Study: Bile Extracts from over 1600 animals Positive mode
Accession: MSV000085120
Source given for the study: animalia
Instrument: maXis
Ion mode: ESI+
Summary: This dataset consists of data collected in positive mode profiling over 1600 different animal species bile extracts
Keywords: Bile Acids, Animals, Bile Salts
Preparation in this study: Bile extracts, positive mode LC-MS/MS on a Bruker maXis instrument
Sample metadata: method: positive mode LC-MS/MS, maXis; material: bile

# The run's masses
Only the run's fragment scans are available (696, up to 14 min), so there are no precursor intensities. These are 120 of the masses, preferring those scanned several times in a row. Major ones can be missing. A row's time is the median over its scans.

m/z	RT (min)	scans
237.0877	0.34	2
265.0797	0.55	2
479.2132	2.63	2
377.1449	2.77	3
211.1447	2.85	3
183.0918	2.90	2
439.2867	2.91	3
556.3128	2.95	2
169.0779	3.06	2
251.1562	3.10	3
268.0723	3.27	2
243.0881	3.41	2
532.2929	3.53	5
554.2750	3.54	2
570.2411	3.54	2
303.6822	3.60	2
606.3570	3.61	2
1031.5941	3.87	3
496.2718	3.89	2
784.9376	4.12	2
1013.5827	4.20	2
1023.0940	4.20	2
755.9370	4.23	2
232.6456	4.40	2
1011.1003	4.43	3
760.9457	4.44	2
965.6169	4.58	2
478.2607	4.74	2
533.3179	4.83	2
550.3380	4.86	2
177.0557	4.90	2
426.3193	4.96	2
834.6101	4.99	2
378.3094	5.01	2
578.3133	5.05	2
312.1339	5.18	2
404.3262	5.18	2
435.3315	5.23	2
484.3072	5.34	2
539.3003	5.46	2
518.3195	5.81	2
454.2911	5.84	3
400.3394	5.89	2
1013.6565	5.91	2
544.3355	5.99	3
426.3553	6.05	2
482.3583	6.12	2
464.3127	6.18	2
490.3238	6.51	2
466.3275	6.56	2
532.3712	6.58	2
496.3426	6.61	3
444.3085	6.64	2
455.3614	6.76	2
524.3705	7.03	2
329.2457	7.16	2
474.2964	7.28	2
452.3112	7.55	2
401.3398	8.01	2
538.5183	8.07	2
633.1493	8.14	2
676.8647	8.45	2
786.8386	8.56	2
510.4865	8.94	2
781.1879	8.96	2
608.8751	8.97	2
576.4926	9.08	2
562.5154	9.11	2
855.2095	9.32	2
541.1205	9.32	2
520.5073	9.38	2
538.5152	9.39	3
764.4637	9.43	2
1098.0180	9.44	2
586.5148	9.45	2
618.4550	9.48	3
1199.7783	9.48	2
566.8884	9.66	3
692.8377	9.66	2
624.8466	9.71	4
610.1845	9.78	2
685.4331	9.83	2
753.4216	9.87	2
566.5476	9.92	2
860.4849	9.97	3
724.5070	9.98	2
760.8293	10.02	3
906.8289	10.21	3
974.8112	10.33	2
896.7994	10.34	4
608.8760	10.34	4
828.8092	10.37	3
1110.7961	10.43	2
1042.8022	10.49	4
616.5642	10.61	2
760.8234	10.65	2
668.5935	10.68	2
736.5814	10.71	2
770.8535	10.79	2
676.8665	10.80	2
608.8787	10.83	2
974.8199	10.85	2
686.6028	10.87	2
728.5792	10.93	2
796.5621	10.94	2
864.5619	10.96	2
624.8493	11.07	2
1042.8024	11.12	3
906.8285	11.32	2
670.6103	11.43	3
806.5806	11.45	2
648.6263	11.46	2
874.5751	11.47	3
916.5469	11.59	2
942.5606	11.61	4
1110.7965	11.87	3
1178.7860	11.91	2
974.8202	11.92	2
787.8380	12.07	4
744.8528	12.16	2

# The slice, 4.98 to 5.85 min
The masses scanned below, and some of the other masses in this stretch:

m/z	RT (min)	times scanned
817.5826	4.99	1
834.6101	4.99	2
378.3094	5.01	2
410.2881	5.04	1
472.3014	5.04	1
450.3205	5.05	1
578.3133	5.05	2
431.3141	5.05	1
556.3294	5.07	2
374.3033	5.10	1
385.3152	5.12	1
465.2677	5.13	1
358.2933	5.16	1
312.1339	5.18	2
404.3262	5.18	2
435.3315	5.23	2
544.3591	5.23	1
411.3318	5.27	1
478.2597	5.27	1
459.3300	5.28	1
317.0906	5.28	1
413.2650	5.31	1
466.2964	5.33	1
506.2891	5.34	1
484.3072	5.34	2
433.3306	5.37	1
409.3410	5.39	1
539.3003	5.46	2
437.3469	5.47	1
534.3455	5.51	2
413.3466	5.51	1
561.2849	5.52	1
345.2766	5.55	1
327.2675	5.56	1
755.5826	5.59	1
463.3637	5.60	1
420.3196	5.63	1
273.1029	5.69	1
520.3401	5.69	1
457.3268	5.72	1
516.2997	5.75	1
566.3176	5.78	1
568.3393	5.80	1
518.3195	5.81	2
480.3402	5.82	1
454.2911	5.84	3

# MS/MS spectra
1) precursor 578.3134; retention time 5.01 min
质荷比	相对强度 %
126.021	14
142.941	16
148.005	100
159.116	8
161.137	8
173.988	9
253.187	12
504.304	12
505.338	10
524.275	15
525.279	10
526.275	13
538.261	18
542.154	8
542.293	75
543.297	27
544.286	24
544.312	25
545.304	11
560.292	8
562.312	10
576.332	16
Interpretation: C29H49NNaO7S+; most likely C29H49NO7S as [M+Na]+. No structure assigned. A better scan would help confirm this.
Assigned peaks: 126.021: C2H8NO3S+; 142.941: C2NaO4S+; 148.005: C2H7NNaO3S+; 159.116: C12H15+; 161.137: C9H21S+; 504.304: C25H46NO7S+ (loss of C4H3Na)

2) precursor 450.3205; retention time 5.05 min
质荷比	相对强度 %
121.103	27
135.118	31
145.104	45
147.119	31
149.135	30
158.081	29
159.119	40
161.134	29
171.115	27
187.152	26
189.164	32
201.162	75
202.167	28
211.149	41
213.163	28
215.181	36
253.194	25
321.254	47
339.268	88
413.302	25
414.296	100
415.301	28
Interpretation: Composition C26H44NO5+; not identified further. A better scan would help confirm this.

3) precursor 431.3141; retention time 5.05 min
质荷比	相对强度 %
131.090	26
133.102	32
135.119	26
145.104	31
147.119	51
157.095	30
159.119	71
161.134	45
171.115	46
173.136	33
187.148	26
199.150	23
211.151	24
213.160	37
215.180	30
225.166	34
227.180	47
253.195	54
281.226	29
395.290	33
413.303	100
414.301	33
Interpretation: Composition C27H43O4+; not identified further. A better scan would help confirm this.

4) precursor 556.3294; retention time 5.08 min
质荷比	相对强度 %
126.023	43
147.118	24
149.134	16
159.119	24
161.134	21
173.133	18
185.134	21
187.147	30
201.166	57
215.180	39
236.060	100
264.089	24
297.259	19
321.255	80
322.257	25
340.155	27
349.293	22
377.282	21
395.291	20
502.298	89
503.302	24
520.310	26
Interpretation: Appears at about the same time as scan 1, and the two masses fit one molecule, C29H49NO7S, as [M+Na]+ there and [M+H]+ here. So this ion is probably C29H50NO7S+.
Candidates for C29H49NO7S [M+H]+, with the chance of each: CC(C(=O)CCC(C)C1CCC2C3C(O)CC4CC(O)CCC4(C)C3CCC12C)C(=O)NCCS(=O)(=O)O (in silico) 23%; other 77%
Assigned peaks: 126.023: C2H8NO3S+; 147.118: C11H15+; 159.119: C9H19S+; 161.134: C12H17+; 173.133: C13H17+; 185.134: C14H17+; 187.147: C14H19+; 201.166: C12H25S+; 215.180: C16H23+; 236.060: C8H14NO5S+; 297.259: C22H33+; 377.282: C27H37O+; 502.298: C29H44NO4S+ (loss of 3 H2O); 520.310: C29H46NO5S+ (loss of 2 H2O)

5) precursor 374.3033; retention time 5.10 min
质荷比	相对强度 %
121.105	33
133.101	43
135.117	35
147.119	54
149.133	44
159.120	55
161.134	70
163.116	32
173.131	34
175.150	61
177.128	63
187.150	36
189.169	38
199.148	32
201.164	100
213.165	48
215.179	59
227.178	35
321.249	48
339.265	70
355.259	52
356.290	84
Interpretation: Composition C24H40NO2+; not identified further. A better scan would help confirm this.

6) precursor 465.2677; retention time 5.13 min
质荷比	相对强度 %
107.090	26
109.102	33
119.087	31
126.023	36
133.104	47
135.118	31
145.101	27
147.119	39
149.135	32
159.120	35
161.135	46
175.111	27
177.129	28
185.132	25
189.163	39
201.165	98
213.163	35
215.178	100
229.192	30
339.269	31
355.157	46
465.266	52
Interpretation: C26H41O5S+; most likely C26H44O7S as [M+H-2H2O]+. No structure assigned. Class: Steroids and steroid derivatives.
Candidates for C26H44O7S [M+H-2H2O]+, with the chance of each: CC(CCC(=O)OCCS(=O)(=O)O)C1CCC2C3C(O)CC4CC(O)CCC4(C)C3CCC12C (in silico) 14%; CCOC(=O)CCC(C)C1CCC2C3C(O)CC4CC(OS(=O)(=O)O)CCC4(C)C3CCC12C (in silico) 5%; CCC1C(O)C2C3CCC(C(C)CCC(=O)OS(=O)(=O)O)C3(C)CCC2C2(C)CCC(O)CC12 3%; other 78%
Assigned peaks: 109.102: C8H13+; 133.104: C7H17S+; 135.118: C10H15+; 145.101: C11H13+; 147.119: C8H19S+; 159.120: C9H19S+; 161.135: C9H21S+; 175.111: C12H15O+; 177.129: C12H17O+; 185.132: C14H17+; 189.163: C14H21+; 201.165: C15H21+; 213.163: C16H21+; 339.269: C24H35O+ (loss of C2H6O4S); 355.157: C18H27O5S+ (loss of C8H14); 465.266: precursor

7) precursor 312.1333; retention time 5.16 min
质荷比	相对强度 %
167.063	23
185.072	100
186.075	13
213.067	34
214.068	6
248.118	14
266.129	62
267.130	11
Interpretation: Tentatively CC(C)C(NC(=O)c1cc2c(cn1)[nH]c1ccccc12)C(=O)O (C17H17N3O3, [M+H]+).
Candidates for C17H17N3O3 [M+H]+, with the chance of each: CC(C)C(NC(=O)c1cc2c(cn1)[nH]c1ccccc12)C(=O)O 58%; CC(C)C(NC(=O)c1nccc2c1[nH]c1ccccc12)C(=O)O (in silico) 5%; other 37%
Assigned peaks: 185.072: C11H9N2O+ (loss of C6H9NO2); 213.067: C12H9N2O2+ (loss of C5H9NO); 248.118: C16H14N3+ (loss of CH2O2 + H2O); 266.129: C16H16N3O+ (loss of CH2O2)

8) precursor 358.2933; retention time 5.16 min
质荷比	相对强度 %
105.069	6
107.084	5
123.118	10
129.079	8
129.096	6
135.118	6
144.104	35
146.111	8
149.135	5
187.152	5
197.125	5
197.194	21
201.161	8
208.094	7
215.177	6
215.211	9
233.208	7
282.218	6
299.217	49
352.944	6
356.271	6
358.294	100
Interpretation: Ion formula probably C20H40NO4+.

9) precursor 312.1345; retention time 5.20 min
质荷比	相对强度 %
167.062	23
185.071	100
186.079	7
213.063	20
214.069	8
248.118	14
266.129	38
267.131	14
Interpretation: Tentatively CC(C)C(NC(=O)c1cc2c(cn1)[nH]c1ccccc12)C(=O)O (C17H17N3O3, [M+H]+).
Candidates for C17H17N3O3 [M+H]+, with the chance of each: CC(C)C(NC(=O)c1cc2c(cn1)[nH]c1ccccc12)C(=O)O 57%; CC(C)C(NC(=O)c1nccc2c1[nH]c1ccccc12)C(=O)O (in silico) 5%; other 38%
Assigned peaks: 167.062: C11H7N2+ (loss of C6H11NO3); 185.071: C11H9N2O+ (loss of C6H9NO2); 248.118: C16H14N3+ (loss of CH2O2 + H2O); 266.129: C16H16N3O+ (loss of CH2O2)

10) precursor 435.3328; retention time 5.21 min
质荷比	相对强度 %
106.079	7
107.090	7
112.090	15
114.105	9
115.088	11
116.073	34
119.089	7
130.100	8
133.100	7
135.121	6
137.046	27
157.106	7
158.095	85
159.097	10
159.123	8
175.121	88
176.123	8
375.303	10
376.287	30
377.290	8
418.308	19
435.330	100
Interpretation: Losses from the precursor: NH3 to 418.308. Low-mass fragments fit 159.123 C6H15N4O+, 115.088 C5H11N2O+.

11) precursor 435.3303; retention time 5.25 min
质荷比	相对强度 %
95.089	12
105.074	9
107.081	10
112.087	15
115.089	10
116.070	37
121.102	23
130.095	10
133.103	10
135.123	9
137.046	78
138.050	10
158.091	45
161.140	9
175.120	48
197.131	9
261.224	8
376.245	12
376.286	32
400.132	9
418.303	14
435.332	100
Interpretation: Tentatively the lipid FA 18:3 amide of arginine (C24H42N4O3, [M+H]+).
Assigned peaks: 107.081: C3H11N2O2+; 112.087: C5H10N3+; 116.070: C5H10NO2+; 121.102: C9H13+; 135.123: C4H15N4O+; 137.046: C5H5N4O+; 161.140: C6H17N4O+; 175.120: C6H15N4O2+; 376.286: C23H38NO3+ (loss of CH5N3); 435.332: precursor

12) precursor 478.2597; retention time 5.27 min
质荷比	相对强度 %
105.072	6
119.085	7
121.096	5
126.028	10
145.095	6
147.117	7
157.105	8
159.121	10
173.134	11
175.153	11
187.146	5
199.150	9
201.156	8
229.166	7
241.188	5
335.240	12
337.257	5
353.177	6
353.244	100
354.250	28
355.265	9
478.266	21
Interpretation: Low-mass fragments fit 173.134 C13H17+, 147.117 C11H15+.

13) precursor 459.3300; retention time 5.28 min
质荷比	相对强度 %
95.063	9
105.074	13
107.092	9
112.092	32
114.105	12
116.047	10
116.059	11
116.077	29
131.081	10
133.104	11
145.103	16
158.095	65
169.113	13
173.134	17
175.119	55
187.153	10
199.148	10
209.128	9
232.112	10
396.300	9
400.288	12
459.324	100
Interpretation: Low-mass fragments fit 173.134 C13H17+, 145.103 C11H13+, 131.081 C5H11N2O2+.

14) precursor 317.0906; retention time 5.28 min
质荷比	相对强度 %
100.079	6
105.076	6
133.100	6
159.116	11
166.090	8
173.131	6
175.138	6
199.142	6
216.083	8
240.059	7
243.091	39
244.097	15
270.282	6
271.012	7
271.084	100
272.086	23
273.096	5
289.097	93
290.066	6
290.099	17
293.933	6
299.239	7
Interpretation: Losses from the precursor: CO to 289.097, C2H2O3 to 243.091. Tentative formulas, best first: C16H14FN2O4+ 0.14.

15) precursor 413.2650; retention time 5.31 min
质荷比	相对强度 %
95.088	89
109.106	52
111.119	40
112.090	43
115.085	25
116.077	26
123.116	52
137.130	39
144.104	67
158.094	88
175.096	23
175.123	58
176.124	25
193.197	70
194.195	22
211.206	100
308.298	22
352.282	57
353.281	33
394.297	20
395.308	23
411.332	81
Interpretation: Composition C24H38NaO4+; not identified further. A better scan would help confirm this. Some main peaks are unassigned, so the spectrum may be mixed.

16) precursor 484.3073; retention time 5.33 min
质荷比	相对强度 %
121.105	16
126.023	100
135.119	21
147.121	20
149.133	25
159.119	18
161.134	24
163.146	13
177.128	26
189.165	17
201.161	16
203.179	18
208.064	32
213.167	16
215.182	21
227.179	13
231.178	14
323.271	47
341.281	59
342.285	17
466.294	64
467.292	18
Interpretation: C26H45NO5S, seen as [M+H]+. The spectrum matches Taurolithocholic acid, CC(CCC(=O)NCCS(=O)(=O)O)C1CCC2C3CCC4CC(O)CCC4(C)C3CCC12C (MSI level 2).
Assigned peaks: 126.023: C2H8NO3S+; 147.121: C8H19S+; 149.133: C11H17+; 161.134: C12H17+; 177.128: C12H17O+; 189.165: C14H21+; 203.179: C15H23+; 208.064: C7H14NO4S+ from *C(C)CCC(=O)NCCS(=O)(=O)O; 213.167: C13H25S+; 215.182: C13H27S+; 227.179: C17H23+; 231.178: C13H27OS+

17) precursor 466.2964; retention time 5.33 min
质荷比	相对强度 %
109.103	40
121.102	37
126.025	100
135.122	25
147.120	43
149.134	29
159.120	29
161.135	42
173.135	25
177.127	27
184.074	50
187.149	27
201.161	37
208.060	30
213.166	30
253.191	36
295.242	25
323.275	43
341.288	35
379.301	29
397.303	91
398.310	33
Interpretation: Appears at about the same time as scan 16, and together they fit one molecule, C26H45NO5S, as [M+H]+ there and [M+H-H2O]+ here. From this scan alone: Low-mass fragments fit 121.102 C9H13+.

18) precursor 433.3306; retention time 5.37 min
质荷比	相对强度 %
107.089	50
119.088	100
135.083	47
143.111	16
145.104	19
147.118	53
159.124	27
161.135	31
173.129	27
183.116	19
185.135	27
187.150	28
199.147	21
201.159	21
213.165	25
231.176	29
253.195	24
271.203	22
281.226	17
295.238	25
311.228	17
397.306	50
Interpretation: Composition C27H45O4+; not identified further. Some main peaks are unassigned, so the spectrum may be mixed.

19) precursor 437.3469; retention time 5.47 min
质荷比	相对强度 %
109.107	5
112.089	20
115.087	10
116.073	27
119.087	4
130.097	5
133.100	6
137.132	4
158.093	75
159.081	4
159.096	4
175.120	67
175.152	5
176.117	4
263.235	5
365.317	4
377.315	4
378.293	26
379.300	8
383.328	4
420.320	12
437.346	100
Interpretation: Likely the lipid FA 18:2 amide of arginine (C24H44N4O3, [M+H]+).
Assigned peaks: 115.087: C5H11N2O+; 130.097: C5H12N3O+; 137.132: C10H17+; 158.093: C6H12N3O2+; 159.081: C11H11O+; 175.120: C6H15N4O2+; 176.117: C10H14N3+; 365.317: C22H41N2O2+ (loss of C2H4N2O); 377.315: C23H41N2O2+ (loss of CH4N2O); 383.328: C22H43N2O3+ (loss of C2H2N2); 420.320: C24H42N3O3+ (loss of NH3); 437.346: precursor

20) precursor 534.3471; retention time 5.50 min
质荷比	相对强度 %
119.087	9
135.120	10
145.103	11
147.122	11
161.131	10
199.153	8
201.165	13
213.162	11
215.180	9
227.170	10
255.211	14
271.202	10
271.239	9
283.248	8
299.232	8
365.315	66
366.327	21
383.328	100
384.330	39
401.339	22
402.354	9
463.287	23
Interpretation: Composition C27H52NO7S+; not identified further. A better scan would help confirm this.

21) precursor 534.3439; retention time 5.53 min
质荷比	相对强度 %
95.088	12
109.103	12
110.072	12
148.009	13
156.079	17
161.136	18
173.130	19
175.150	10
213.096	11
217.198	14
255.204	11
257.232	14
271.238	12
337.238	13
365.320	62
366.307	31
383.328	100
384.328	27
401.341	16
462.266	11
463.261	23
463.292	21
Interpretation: Ion formula probably C27H52NO7S+.

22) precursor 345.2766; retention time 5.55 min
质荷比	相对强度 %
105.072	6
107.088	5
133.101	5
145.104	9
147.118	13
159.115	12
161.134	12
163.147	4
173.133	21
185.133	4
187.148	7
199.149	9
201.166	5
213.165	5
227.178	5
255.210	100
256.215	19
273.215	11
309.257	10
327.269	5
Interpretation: Composition C23H37O2+; not identified further. A better scan would help confirm this.
Assigned peaks: 133.101: C10H13+; 147.118: C11H15+ (loss of C12H22O2); 161.134: C12H17+ (loss of C11H20O2); 173.133: C13H17+ (loss of C10H20O2); 185.133: C14H17+ (loss of C9H20O2); 187.148: C14H19+ (loss of C9H18O2); 199.149: C15H19+ (loss of C8H18O2); 213.165: C16H21+ (loss of C7H16O2); 227.178: C17H23+ (loss of C6H14O2); 255.210: C19H27+ (loss of C4H10O2); 309.257: C23H33+ (loss of 2 H2O); 327.269: C23H35O+ (loss of H2O)

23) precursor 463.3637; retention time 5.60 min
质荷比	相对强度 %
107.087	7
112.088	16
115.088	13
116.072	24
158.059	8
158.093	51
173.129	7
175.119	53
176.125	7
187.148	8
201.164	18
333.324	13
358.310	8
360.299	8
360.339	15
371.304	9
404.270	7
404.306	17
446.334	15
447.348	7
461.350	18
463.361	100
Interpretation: C26H47N4O3+; most likely C26H46N4O3 as [M+H]+. No structure assigned.
Assigned peaks: 115.088: C5H11N2O+; 158.093: C6H12N3O2+; 173.129: C8H17N2O2+; 175.119: C6H15N4O2+; 187.148: C14H19+; 201.164: C15H21+; 333.324: C17H41N4O2+ (loss of C9H6O); 360.299: C22H38N3O+ (loss of C4H9NO2); 360.339: C23H42N3+ (loss of C3H5NO3); 463.361: precursor

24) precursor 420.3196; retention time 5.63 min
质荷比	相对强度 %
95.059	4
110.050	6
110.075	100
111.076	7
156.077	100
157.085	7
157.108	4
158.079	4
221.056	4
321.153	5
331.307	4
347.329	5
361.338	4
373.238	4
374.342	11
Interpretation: Composition C24H42N3O3+; not identified further. A better scan would help confirm this.

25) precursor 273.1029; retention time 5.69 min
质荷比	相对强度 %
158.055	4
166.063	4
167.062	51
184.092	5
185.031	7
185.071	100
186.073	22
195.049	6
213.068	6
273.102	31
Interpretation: Tentatively phenyl(9H-pyrido[3,4-b]indol-1-yl)methanone, O=C(c1ccccc1)c1nccc2c1[nH]c1ccccc12 (C18H12N2O, [M+H]+). A better scan would help confirm this.
Candidates for C18H12N2O [M+H]+, with the chance of each: phenyl(9H-pyrido[3,4-b]indol-1-yl)methanone, O=C(c1ccccc1)c1nccc2c1[nH]c1ccccc12 63%; other 37%
Assigned peaks: 167.062: C11H7N2+ (loss of C7H6O); 185.071: C11H9N2O+ (loss of C7H4); 273.102: precursor

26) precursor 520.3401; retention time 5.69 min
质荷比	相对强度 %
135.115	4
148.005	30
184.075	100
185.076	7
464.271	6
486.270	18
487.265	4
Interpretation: Tentatively the lipid LPC 18:2 (C26H50NO7P, [M+H]+).

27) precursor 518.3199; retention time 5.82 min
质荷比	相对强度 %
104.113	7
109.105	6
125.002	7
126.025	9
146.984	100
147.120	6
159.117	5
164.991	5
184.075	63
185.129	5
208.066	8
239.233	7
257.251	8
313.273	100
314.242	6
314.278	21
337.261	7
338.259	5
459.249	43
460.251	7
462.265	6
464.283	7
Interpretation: Tentatively the lipid LPC 16:0 (C24H50NO7P, [M+Na]+).
Assigned peaks: 146.984: C4H4O4P+; 159.117: C12H15+; 313.273: C19H37O3+; 459.249: C21H41NaO7P+ (loss of C3H9N)

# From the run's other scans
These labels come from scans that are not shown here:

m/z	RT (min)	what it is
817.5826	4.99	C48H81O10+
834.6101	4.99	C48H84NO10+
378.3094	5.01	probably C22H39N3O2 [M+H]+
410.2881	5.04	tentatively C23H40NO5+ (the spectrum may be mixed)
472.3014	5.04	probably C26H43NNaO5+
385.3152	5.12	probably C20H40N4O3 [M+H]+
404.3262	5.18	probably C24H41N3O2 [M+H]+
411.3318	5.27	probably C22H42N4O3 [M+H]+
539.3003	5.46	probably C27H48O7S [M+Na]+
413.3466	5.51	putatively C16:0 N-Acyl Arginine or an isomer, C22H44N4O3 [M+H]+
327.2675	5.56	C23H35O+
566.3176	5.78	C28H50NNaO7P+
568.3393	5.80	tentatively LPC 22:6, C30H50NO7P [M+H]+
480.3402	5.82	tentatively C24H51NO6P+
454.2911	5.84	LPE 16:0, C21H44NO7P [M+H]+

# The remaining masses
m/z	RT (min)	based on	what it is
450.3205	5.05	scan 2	probably C26H44NO5+
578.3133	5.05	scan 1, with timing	probably [M+Na]+ of the molecule that gives 556.3294 (C29H49NO7S)
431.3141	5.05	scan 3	probably C27H43O4+
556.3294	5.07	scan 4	probably C29H49NO7S [M+H]+
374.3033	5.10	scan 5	probably C24H40NO2+
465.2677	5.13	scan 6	probably C26H44O7S [M+H-2H2O]+
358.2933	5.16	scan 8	tentatively C20H40NO4+
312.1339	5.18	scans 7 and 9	tentatively CC(C)C(NC(=O)c1cc2c(cn1)[nH]c1ccccc12)C(=O)O, C17H17N3O3 [M+H]+
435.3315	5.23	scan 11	tentatively FA 18:3 amide of arginine, C24H42N4O3 [M+H]+
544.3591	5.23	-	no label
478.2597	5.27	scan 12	no label
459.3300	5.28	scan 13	no label
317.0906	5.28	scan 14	no label
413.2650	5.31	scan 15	probably C24H38NaO4+ (the spectrum may be mixed)
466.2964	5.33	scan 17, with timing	probably [M+H-H2O]+ of the molecule that gives 484.3072 (putatively Taurolithocholic acid)
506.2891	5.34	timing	probably [M+Na]+ of the molecule that gives 484.3072 (putatively Taurolithocholic acid)
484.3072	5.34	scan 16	putatively Taurolithocholic acid, C26H45NO5S [M+H]+
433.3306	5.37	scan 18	probably C27H45O4+ (the spectrum may be mixed)
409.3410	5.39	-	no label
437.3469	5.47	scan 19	likely FA 18:2 amide of arginine, C24H44N4O3 [M+H]+
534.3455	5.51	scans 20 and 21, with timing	probably [M+NH4]+ of the molecule that gives 539.3003 (C27H48O7S)
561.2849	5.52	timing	probably [M+2Na-H]+ of the molecule that gives 539.3003 (C27H48O7S)
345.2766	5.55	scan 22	probably C23H37O2+
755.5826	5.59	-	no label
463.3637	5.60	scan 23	probably C26H46N4O3 [M+H]+
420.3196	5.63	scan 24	probably C24H42N3O3+
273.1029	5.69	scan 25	tentatively phenyl(9H-pyrido[3,4-b]indol-1-yl)methanone, C18H12N2O [M+H]+
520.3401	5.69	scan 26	tentatively LPC 18:2, C26H50NO7P [M+H]+
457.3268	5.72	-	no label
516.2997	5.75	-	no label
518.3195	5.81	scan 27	tentatively LPC 16:0, C24H50NO7P [M+Na]+

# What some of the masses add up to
- At 5.07 min, 2 masses probably come from one molecule, C29H49NO7S: 556.3294 [M+H]+ and 578.3133 [M+Na]+.
- At 5.34 min, 3 masses probably come from one molecule, putatively Taurolithocholic acid (C26H45NO5S): 484.3072 [M+H]+, 506.2891 [M+Na]+ and 466.2964 [M+H-H2O]+.
- At 5.46 min, 3 masses probably come from one molecule, C27H48O7S: 539.3003 [M+Na]+, 534.3455 [M+NH4]+ and 561.2849 [M+2Na-H]+.